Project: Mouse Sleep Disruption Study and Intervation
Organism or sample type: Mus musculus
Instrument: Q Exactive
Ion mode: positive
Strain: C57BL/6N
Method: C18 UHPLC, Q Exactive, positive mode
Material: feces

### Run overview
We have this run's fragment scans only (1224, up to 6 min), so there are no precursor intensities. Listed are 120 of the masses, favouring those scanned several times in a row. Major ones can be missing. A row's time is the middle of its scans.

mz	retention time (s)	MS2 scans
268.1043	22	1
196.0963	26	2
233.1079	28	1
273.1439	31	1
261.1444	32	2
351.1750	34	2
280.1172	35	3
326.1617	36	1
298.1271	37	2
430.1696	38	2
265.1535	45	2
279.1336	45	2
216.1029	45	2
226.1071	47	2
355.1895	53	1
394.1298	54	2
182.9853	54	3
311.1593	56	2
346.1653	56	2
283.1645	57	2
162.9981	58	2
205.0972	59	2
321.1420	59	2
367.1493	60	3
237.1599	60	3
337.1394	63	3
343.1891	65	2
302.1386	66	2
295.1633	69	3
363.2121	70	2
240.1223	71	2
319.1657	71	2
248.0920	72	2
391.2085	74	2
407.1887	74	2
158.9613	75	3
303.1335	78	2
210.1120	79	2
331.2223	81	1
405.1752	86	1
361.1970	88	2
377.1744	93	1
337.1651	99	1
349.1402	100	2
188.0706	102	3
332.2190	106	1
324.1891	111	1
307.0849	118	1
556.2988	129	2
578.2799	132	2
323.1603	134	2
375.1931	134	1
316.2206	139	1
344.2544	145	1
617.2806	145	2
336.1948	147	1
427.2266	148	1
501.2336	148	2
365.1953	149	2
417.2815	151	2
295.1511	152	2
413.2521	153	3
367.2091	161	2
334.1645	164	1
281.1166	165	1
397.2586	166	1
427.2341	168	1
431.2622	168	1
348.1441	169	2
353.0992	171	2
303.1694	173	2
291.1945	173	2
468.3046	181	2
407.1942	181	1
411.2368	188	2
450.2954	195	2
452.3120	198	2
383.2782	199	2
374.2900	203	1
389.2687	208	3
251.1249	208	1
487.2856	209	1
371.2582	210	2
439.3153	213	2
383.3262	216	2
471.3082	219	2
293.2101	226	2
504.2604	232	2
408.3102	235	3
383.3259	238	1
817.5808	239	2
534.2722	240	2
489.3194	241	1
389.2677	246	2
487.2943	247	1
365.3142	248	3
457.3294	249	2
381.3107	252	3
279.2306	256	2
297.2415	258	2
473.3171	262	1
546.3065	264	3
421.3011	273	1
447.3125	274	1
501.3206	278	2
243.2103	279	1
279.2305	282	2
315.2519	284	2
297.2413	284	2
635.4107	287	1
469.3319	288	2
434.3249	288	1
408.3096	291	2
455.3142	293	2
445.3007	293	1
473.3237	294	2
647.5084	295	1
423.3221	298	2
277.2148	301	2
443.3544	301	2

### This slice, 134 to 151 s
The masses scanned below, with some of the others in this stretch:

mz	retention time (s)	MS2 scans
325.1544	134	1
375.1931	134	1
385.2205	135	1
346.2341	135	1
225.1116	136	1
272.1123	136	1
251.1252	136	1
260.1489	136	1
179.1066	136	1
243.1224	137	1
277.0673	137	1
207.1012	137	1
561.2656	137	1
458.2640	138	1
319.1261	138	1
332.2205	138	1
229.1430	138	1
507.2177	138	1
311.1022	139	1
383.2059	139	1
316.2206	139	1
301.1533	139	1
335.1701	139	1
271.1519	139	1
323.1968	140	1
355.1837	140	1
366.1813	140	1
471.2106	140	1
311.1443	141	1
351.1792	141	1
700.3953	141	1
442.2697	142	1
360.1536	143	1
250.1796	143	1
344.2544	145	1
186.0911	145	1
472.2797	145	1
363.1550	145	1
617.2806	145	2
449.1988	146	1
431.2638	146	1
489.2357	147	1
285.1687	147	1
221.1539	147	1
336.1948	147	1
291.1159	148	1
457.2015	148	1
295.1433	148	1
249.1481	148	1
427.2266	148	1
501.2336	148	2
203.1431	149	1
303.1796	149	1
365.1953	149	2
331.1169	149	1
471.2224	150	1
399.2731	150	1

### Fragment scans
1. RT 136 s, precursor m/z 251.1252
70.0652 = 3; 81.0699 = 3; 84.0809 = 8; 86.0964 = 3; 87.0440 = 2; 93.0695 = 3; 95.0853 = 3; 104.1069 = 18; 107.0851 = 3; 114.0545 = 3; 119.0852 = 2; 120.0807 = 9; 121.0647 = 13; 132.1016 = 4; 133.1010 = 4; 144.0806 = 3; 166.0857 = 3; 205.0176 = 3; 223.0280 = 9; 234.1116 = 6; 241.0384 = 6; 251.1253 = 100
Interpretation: By mass alone: 144.0806 C10H10N+, 120.0807 C8H10N+, 114.0545 C5H8NO2+, 107.0851 C8H11+, 104.1069 C5H14NO+, 95.0853 C7H11+, 93.0695 C7H9+, 87.0440 C4H7O2+, 86.0964 C5H12N+, 84.0809 C5H10N+, 81.0699 C6H9+, 70.0652 C4H8N+. Often a marker: 120.0807 (phenylalanine immonium), 104.1069 (choline), 86.0964 (leucine or isoleucine immonium); isomers are possible. Formula: undetermined. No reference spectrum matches.

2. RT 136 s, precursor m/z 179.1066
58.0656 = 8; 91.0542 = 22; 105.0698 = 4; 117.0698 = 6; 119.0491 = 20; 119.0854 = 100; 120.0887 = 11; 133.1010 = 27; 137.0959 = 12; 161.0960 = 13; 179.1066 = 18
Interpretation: Likely formula C11H14O2 ([M+H]+, ion C11H15O2+). Estimated probability 0.77.
Peak formulas, by exact mass:
179.1066 precursor
161.0960 C11H13O+
137.0959 C9H13O+
133.1010 C10H13+
119.0854 C9H11+
119.0491 C8H7O+
117.0698 C9H9+
105.0698 C8H9+
91.0542 C7H7+

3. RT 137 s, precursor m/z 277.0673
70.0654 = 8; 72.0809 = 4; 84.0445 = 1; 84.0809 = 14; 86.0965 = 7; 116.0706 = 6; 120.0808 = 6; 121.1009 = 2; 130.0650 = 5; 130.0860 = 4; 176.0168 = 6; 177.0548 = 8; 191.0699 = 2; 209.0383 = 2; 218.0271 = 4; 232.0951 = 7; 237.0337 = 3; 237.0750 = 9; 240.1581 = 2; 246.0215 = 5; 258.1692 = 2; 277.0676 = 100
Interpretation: By mass alone: 121.1009 C9H13+, 116.0706 C5H10NO2+, 84.0445 C4H6NO+, 72.0809 C4H10N+, 70.0654 C4H8N+. Often a marker: 70.0654 (proline immonium); isomers are possible. Formula: undetermined. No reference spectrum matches.

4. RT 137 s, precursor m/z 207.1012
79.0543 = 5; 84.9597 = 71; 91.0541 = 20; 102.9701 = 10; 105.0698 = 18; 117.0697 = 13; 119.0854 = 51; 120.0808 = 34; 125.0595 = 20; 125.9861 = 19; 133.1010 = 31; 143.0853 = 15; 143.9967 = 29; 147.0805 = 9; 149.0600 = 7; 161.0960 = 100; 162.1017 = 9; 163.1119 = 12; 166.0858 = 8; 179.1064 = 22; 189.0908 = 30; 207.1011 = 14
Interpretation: Neutral losses: H2O to 189.0908, CO to 179.1064, CH2O2 to 161.0960, C2H2O3 to 133.1010. By mass alone: 143.0853 C11H11+, 133.1010 C10H13+, 119.0854 C9H11+, 117.0697 C9H9+, 105.0698 C8H9+, 91.0541 C7H7+, 79.0543 C6H7+. Often a marker: 91.0541 (benzyl or tropylium); isomers are possible. Formula: undetermined. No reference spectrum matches.

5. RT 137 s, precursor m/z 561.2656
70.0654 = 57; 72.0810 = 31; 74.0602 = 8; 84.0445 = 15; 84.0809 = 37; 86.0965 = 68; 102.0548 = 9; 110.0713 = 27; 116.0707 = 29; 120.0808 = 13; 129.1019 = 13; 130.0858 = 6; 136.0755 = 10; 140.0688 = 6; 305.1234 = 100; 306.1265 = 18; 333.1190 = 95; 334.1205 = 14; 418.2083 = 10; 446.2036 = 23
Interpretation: Best ion formula, uncertain: C24H38N6NaO8+. This ion alone may not settle the call. Estimated probability 0.53.
Peak formulas, by exact mass:
140.0688 C5H11NNaO2+
136.0755 C8H10NO+
129.1019 C6H13N2O+
120.0808 C8H10N+
116.0707 C5H10NO2+
110.0713 C5H8N3+
102.0548 C4H8NO2+
86.0965 C5H12N+
84.0809 C5H10N+
84.0445 C4H6NO+
74.0602 C3H8NO+
72.0810 C4H10N+
70.0654 C4H8N+

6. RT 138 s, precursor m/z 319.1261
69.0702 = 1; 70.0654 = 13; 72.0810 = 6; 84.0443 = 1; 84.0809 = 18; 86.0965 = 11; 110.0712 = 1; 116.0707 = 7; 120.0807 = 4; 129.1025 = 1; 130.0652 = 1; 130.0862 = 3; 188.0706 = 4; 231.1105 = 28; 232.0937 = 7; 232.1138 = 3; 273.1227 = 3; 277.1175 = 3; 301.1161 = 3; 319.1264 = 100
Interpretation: Best ion formula, uncertain: C14H20N2NaO5+. Estimated probability 0.59.
Peak formulas, by exact mass:
319.1264 precursor
301.1161 C14H18N2NaO4+
232.0937 C11H15NNaO3+
231.1105 C11H16N2NaO2+
188.0706 C11H10NO2+
130.0652 C9H8N+
129.1025 C6H13N2O+
120.0807 C8H10N+
116.0707 C5H10NO2+
86.0965 C5H12N+
84.0809 C5H10N+
84.0443 C4H6NO+
72.0810 C4H10N+
70.0654 C4H8N+
69.0702 C5H9+

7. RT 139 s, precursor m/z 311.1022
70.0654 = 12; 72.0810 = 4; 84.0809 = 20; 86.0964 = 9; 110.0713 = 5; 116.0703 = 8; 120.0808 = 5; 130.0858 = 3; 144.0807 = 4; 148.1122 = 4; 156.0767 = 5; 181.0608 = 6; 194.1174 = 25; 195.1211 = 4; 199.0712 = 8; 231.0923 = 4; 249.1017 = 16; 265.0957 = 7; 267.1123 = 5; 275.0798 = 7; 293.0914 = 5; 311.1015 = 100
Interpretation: Neutral losses: H2O to 293.0914, CO2 to 267.1123, CH2O2 to 265.0957. By mass alone: 148.1122 C10H14N+, 144.0807 C10H10N+, 120.0808 C8H10N+, 116.0703 C5H10NO2+, 86.0964 C5H12N+, 84.0809 C5H10N+, 72.0810 C4H10N+, 70.0654 C4H8N+. Often a marker: 120.0808 (phenylalanine immonium), 86.0964 (leucine or isoleucine immonium), 84.0809 (lysine or pipecolate immonium); isomers are possible. Formula: undetermined. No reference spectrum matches.

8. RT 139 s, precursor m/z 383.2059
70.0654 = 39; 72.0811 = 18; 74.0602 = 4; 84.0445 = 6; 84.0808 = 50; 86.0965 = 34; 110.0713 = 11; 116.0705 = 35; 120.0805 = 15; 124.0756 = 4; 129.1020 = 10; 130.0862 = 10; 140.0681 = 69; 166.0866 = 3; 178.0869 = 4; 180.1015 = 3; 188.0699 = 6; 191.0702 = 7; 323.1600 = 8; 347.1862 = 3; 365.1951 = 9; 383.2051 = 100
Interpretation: Neutral losses: H2O to 365.1951. By mass alone: 120.0805 C8H10N+, 116.0705 C5H10NO2+, 86.0965 C5H12N+, 84.0808 C5H10N+, 84.0445 C4H6NO+, 74.0602 C3H8NO+, 72.0811 C4H10N+, 70.0654 C4H8N+. Often a marker: 120.0805 (phenylalanine immonium), 86.0965 (leucine or isoleucine immonium), 84.0808 (lysine or pipecolate immonium); isomers are possible. Formula candidates: C21H27N4O3+ 0.09. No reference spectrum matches.

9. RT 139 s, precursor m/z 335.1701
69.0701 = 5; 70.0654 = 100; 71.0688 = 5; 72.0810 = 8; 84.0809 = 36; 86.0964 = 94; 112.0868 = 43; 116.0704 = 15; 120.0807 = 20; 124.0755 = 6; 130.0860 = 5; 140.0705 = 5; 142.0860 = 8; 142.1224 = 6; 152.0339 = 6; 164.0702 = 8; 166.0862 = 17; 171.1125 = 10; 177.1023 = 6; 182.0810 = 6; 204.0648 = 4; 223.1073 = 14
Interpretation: Best ion formula, uncertain: C16H23N4O4+. Estimated probability 0.66.
Peak formulas, by exact mass:
223.1073 C11H15N2O3+
204.0648 C11H10NO3+
182.0810 C9H12NO3+
177.1023 C10H13N2O+
171.1125 C8H15N2O2+
166.0862 C9H12NO2+
164.0702 C9H10NO2+
152.0339 C7H6NO3+
142.1224 C8H16NO+
142.0860 C7H12NO2+
140.0705 C7H10NO2+
124.0755 C7H10NO+
120.0807 C8H10N+
116.0704 C5H10NO2+
112.0868 C5H10N3+
86.0964 C5H12N+
84.0809 C5H10N+
72.0810 C4H10N+
70.0654 C4H8N+
69.0701 C5H9+

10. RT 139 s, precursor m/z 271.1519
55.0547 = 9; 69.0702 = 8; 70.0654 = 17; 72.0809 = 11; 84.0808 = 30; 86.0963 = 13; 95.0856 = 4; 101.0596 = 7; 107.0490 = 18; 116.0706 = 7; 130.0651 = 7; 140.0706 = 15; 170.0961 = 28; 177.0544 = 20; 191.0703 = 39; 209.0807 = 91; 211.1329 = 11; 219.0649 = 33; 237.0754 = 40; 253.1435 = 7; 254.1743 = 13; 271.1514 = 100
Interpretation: By mass alone: 130.0651 C9H8N+, 86.0963 C5H12N+, 84.0808 C5H10N+, 72.0809 C4H10N+, 70.0654 C4H8N+, 69.0702 C5H9+, 55.0547 C4H7+. Often a marker: 84.0808 (lysine or pipecolate immonium), 70.0654 (proline immonium); isomers are possible. Formula: undetermined. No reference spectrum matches.

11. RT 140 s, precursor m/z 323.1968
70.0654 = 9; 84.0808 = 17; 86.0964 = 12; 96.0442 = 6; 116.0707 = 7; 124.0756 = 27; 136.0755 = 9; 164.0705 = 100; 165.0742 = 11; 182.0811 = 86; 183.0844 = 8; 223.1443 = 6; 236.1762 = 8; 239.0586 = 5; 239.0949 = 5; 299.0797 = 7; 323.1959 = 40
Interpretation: Best ion formula, uncertain: C17H27N2O4+. This spectrum alone may not be enough to confirm it. Estimated probability 0.70.
Peak formulas, by exact mass:
323.1959 precursor
223.1443 C12H19N2O2+
182.0811 C9H12NO3+
164.0705 C9H10NO2+
136.0755 C8H10NO+
124.0756 C7H10NO+
116.0707 C5H10NO2+
96.0442 C5H6NO+
86.0964 C5H12N+
84.0808 C5H10N+
70.0654 C4H8N+

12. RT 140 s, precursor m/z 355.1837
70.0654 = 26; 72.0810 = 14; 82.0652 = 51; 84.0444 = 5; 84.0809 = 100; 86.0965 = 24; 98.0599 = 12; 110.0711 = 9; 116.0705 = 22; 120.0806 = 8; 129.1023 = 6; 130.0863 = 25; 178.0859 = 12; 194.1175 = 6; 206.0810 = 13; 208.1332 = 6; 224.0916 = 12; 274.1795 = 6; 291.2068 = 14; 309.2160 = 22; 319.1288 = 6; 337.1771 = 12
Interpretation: Likely formula C17H26N2O6 ([M+H]+, ion C17H27N2O6+). This scan alone may not settle the call. Estimated probability 0.82.
Peak formulas, by exact mass:
337.1771 C17H25N2O5+
224.0916 C11H14NO4+
208.1332 C12H18NO2+
206.0810 C11H12NO3+
194.1175 C11H16NO2+
178.0859 C10H12NO2+
129.1023 C6H13N2O+
120.0806 C8H10N+
116.0705 C5H10NO2+
98.0599 C5H8NO+
86.0965 C5H12N+
84.0809 C5H10N+
84.0444 C4H6NO+
82.0652 C5H8N+
72.0810 C4H10N+
70.0654 C4H8N+

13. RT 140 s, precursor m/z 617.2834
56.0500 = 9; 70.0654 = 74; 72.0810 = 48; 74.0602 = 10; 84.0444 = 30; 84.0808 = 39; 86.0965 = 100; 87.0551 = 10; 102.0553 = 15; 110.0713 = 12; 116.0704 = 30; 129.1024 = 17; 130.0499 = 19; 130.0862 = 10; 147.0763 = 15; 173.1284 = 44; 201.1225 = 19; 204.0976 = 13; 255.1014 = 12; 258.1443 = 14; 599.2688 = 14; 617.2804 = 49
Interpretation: By mass alone: 130.0499 C5H8NO3+, 116.0704 C5H10NO2+, 102.0553 C4H8NO2+, 87.0551 C3H7N2O+, 86.0965 C5H12N+, 84.0808 C5H10N+, 84.0444 C4H6NO+, 74.0602 C3H8NO+, 72.0810 C4H10N+, 70.0654 C4H8N+, 56.0500 C3H6N+. Often a marker: 86.0965 (leucine or isoleucine immonium), 84.0808 (lysine or pipecolate immonium), 84.0444 (glutamate or glutamine fragment); isomers are possible. Formula: undetermined. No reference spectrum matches.

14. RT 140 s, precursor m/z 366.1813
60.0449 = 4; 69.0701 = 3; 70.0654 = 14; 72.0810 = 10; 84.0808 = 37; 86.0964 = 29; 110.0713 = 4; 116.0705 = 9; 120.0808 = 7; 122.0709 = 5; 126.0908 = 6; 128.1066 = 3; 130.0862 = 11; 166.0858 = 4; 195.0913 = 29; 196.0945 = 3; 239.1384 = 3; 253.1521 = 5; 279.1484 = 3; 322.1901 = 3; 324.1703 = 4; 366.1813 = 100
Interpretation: Likely formula C21H23N3O3 ([M+H]+, ion C21H24N3O3+). This scan alone may not settle the call. Estimated probability 0.92.
Peak formulas, by exact mass:
366.1813 precursor
324.1703 C19H22N3O2+
322.1901 C20H24N3O+
279.1484 C18H19N2O+
239.1384 C12H19N2O3+
195.0913 C13H11N2+
166.0858 C9H12NO2+
128.1066 C7H14NO+
126.0908 C7H12NO+
122.0709 C6H8N3+
120.0808 C8H10N+
116.0705 C5H10NO2+
110.0713 C5H8N3+
86.0964 C5H12N+
84.0808 C5H10N+
72.0810 C4H10N+
70.0654 C4H8N+
69.0701 C5H9+
60.0449 C2H6NO+

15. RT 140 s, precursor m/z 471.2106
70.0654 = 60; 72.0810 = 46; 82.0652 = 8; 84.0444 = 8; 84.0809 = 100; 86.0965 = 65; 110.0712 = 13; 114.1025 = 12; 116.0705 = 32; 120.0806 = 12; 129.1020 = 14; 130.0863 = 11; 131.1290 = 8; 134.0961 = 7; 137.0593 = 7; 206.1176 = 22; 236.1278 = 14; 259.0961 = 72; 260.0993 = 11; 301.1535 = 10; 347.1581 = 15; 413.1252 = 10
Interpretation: By mass alone: 134.0961 C9H12N+, 131.1290 C5H15N4+, 120.0806 C8H10N+, 116.0705 C5H10NO2+, 86.0965 C5H12N+, 84.0809 C5H10N+, 84.0444 C4H6NO+, 82.0652 C5H8N+, 72.0810 C4H10N+, 70.0654 C4H8N+. Often a marker: 86.0965 (leucine or isoleucine immonium), 84.0809 (lysine or pipecolate immonium), 70.0654 (proline immonium); isomers are possible. Formula: undetermined. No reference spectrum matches.

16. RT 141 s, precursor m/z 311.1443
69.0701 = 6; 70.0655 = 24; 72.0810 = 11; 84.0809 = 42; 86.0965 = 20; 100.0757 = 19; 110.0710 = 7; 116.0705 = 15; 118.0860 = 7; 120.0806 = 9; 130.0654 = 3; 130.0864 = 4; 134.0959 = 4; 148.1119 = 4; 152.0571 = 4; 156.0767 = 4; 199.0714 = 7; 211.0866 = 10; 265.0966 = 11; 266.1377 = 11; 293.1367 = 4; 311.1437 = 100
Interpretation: Formula candidates: C11H23N2O8+ 0.52. The first would be C11H22N2O8 as [M+H]+. If C11H23N2O8+: assigned product ions: 199.0714 C8H11N2O4+, 148.1119 C10H14N+, 134.0959 C9H12N+, 130.0654 C9H8N+, 120.0806 C8H10N+, 118.0860 C5H12NO2+, 116.0705 C5H10NO2+, 100.0757 C5H10NO+, 86.0965 C5H12N+, 84.0809 C5H10N+, 72.0810 C4H10N+, 70.0655 C4H8N+, 69.0701 C5H9+. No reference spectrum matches.

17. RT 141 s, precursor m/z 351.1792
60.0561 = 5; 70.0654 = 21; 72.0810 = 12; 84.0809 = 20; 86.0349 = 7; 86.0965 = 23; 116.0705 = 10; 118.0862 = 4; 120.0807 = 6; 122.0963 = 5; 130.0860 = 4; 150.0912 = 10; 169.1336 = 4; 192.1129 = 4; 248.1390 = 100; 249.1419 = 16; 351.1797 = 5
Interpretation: By mass alone: 122.0963 C8H12N+, 120.0807 C8H10N+, 116.0705 C5H10NO2+, 86.0965 C5H12N+, 84.0809 C5H10N+, 72.0810 C4H10N+, 70.0654 C4H8N+. Often a marker: 86.0965 (leucine or isoleucine immonium), 84.0809 (lysine or pipecolate immonium), 70.0654 (proline immonium); isomers are possible. Formula: undetermined. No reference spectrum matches.

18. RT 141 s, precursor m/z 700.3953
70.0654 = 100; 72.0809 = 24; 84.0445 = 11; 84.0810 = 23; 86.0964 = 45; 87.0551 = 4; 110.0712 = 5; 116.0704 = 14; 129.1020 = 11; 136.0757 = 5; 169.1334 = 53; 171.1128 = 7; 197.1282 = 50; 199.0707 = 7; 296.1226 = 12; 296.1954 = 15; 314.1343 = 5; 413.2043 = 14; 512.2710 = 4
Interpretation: By mass alone: 116.0704 C5H10NO2+, 86.0964 C5H12N+, 84.0810 C5H10N+, 84.0445 C4H6NO+, 72.0809 C4H10N+, 70.0654 C4H8N+. Often a marker: 86.0964 (leucine or isoleucine immonium), 84.0810 (lysine or pipecolate immonium), 70.0654 (proline immonium); isomers are possible. Formula: undetermined. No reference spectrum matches.

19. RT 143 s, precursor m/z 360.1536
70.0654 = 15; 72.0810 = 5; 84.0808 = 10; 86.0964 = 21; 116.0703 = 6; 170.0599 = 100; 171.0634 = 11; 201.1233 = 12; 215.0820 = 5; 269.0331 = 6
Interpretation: By mass alone: 116.0703 C5H10NO2+, 86.0964 C5H12N+, 84.0808 C5H10N+, 70.0654 C4H8N+. Often a marker: 86.0964 (leucine or isoleucine immonium), 70.0654 (proline immonium); isomers are possible. Formula: undetermined. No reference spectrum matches.

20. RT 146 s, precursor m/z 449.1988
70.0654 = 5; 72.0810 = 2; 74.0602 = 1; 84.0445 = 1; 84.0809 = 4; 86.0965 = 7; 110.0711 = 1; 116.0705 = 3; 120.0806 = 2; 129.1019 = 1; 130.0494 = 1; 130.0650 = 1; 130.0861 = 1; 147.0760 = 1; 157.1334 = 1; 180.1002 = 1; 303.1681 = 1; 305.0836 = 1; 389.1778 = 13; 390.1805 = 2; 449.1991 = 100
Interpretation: Neutral losses: C2H4O2 to 389.1778. By mass alone: 147.0760 C5H11N2O3+, 130.0494 C5H8NO3+, 120.0806 C8H10N+, 116.0705 C5H10NO2+, 86.0965 C5H12N+, 84.0809 C5H10N+, 84.0445 C4H6NO+, 72.0810 C4H10N+, 70.0654 C4H8N+. Often a marker: 86.0965 (leucine or isoleucine immonium), 84.0809 (lysine or pipecolate immonium), 70.0654 (proline immonium); isomers are possible. Formula: undetermined. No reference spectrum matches.

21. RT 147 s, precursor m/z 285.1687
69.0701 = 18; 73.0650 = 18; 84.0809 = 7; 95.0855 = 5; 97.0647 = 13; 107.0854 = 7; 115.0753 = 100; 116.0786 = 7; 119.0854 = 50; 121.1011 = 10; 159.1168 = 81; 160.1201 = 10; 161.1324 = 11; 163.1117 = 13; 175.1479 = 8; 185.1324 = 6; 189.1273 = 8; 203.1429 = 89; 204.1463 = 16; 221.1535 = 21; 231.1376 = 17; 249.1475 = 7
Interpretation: Likely formula C15H24O5 ([M+H]+, ion C15H25O5+). Estimated probability 0.77.
Peak formulas, by exact mass:
249.1475 C15H21O3+
231.1376 C15H19O2+
221.1535 C14H21O2+
203.1429 C14H19O+
189.1273 C13H17O+
185.1324 C14H17+
175.1479 C13H19+
163.1117 C11H15O+
161.1324 C12H17+
159.1168 C12H15+
121.1011 C9H13+
119.0854 C9H11+
115.0753 C6H11O2+
107.0854 C8H11+
97.0647 C6H9O+
95.0855 C7H11+
73.0650 C4H9O+
69.0701 C5H9+

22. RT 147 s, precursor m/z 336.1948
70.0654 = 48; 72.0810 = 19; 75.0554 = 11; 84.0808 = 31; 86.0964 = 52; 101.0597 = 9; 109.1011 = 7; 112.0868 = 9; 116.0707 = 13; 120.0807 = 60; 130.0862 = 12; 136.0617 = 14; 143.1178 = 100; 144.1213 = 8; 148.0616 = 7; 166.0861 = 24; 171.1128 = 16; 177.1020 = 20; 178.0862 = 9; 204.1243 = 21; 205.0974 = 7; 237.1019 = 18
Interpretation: By mass alone: 120.0807 C8H10N+, 116.0707 C5H10NO2+, 109.1011 C8H13+, 86.0964 C5H12N+, 84.0808 C5H10N+, 75.0554 C2H7N2O+, 72.0810 C4H10N+, 70.0654 C4H8N+. Often a marker: 120.0807 (phenylalanine immonium), 86.0964 (leucine or isoleucine immonium), 84.0808 (lysine or pipecolate immonium); isomers are possible. Formula: undetermined. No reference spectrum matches.

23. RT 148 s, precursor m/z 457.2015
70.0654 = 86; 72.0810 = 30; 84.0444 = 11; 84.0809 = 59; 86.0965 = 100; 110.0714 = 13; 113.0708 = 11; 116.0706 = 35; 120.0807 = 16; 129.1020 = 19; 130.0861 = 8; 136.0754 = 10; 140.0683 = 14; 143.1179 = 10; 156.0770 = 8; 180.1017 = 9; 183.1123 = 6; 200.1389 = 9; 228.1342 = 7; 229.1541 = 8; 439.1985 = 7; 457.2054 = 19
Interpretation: By mass alone: 120.0807 C8H10N+, 116.0706 C5H10NO2+, 113.0708 C5H9N2O+, 86.0965 C5H12N+, 84.0809 C5H10N+, 84.0444 C4H6NO+, 72.0810 C4H10N+, 70.0654 C4H8N+. Often a marker: 120.0807 (phenylalanine immonium), 86.0965 (leucine or isoleucine immonium), 84.0809 (lysine or pipecolate immonium); isomers are possible. Formula: undetermined. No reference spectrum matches.

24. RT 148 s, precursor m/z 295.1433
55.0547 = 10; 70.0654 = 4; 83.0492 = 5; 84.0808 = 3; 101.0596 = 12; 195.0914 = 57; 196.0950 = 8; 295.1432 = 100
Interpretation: [M+H]+ of C18H18N2O2; best candidate, uncertain: 5-(2-phenylbenzimidazol-1-yl)pentanoic acid, O=C(O)CCCCn1c(-c2ccccc2)nc2ccccc21. Estimated probability 0.62.
Peak formulas, by exact mass:
295.1432 precursor
195.0914 C13H11N2+
101.0596 C5H9O2+
84.0808 C5H10N+
83.0492 C5H7O+
70.0654 C4H8N+
55.0547 C4H7+
Structure candidates for C18H18N2O2 [M+H]+, most likely first:
5-(2-phenylbenzimidazol-1-yl)pentanoic acid, O=C(O)CCCCn1c(-c2ccccc2)nc2ccccc21 (0.62)
5-(acridin-9-ylamino)pentanoic acid, O=C(O)CCCCNc1c2ccccc2nc2ccccc12 (0.03)
not listed (0.35)

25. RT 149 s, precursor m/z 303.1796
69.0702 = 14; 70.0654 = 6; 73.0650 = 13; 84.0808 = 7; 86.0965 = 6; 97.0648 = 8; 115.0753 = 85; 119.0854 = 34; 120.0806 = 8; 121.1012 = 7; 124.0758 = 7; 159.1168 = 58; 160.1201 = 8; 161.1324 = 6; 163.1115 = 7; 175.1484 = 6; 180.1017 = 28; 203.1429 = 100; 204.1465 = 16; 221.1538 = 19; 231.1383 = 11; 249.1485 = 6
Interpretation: Likely formula C15H26O6 ([M+H]+, ion C15H27O6+). Estimated probability 0.75.
Peak formulas, by exact mass:
249.1485 C15H21O3+
231.1383 C15H19O2+
221.1538 C14H21O2+
203.1429 C14H19O+
175.1484 C13H19+
163.1115 C11H15O+
161.1324 C12H17+
159.1168 C12H15+
121.1012 C9H13+
119.0854 C9H11+
115.0753 C6H11O2+
97.0648 C6H9O+
73.0650 C4H9O+
69.0702 C5H9+

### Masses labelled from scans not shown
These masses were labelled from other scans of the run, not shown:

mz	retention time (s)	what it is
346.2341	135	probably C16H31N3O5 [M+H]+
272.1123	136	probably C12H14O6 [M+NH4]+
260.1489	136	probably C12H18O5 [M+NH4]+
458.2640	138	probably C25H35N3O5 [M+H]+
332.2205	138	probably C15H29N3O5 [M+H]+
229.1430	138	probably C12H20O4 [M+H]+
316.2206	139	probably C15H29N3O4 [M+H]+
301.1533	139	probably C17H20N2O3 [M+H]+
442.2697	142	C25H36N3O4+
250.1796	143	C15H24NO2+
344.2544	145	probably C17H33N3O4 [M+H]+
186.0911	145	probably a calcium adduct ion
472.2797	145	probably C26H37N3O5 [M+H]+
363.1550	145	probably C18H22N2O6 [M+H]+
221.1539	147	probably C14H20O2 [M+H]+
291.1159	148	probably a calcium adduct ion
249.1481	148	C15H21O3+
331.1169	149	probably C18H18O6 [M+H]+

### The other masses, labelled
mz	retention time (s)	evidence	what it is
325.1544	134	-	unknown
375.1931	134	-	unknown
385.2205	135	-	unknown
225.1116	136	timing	probably [M+H-H2O]+ of the molecule that gives 260.1489 (C12H18O5)
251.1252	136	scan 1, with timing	probably [M+Na]+ of the molecule that gives 229.1430 (C12H20O4)
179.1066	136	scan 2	probably C11H14O2 [M+H]+
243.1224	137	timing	probably [M+H]+ of the molecule that gives 260.1489 (C12H18O5)
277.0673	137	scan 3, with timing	probably [M+Na]+ of the molecule that gives 272.1123 (C12H14O6)
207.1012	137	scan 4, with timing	probably [M+H-2H2O]+ of the molecule that gives 260.1489 (C12H18O5)
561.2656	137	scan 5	tentatively C24H38N6NaO8+
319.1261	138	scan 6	tentatively C14H20N2NaO5+
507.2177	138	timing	probably [2M+Na]+ of the molecule that gives 260.1489 (C12H18O5)
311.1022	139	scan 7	unknown
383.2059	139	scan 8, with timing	probably [M+NH4]+ of the molecule that gives 366.1813 (C21H23N3O3)
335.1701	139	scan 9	tentatively C16H23N4O4+
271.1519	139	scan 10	unknown
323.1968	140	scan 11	tentatively C17H27N2O4+
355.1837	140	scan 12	probably C17H26N2O6 [M+H]+
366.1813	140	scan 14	probably C21H23N3O3 [M+H]+
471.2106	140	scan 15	unknown
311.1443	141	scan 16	unknown
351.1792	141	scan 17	unknown
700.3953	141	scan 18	unknown
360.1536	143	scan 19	unknown
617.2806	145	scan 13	unknown
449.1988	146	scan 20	unknown
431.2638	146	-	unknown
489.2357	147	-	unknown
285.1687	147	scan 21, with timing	probably [M+H-H2O]+ of the molecule that gives 303.1796 (C15H26O6)
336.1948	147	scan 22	unknown
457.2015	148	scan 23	unknown
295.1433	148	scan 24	tentatively 5-(2-phenylbenzimidazol-1-yl)pentanoic acid, C18H18N2O2 [M+H]+
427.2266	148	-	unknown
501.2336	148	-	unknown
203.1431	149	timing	probably [M+H-H2O]+ of the molecule that gives 221.1539 (C14H20O2)
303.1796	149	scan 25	probably C15H26O6 [M+H]+
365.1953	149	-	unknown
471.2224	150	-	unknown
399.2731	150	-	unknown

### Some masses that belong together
- At 136 s, 2 masses probably come from one molecule, C12H14O6: 272.1123 [M+NH4]+ and 277.0673 [M+Na]+.
- At 136 s, 5 masses probably come from one molecule, C12H18O5: 260.1489 [M+NH4]+, 243.1224 [M+H]+, 225.1116 [M+H-H2O]+, 207.1012 [M+H-2H2O]+ and 507.2177 [2M+Na]+.
- At 138 s, 2 masses probably come from one molecule, C12H20O4: 229.1430 [M+H]+ and 251.1252 [M+Na]+.
- At 140 s, 2 masses probably come from one molecule, C21H23N3O3: 366.1813 [M+H]+ and 383.2059 [M+NH4]+.
- At 147 s, 2 masses probably come from one molecule, C14H20O2: 221.1539 [M+H]+ and 203.1431 [M+H-H2O]+.
- At 149 s, 2 masses probably come from one molecule, C15H26O6: 303.1796 [M+H]+ and 285.1687 [M+H-H2O]+.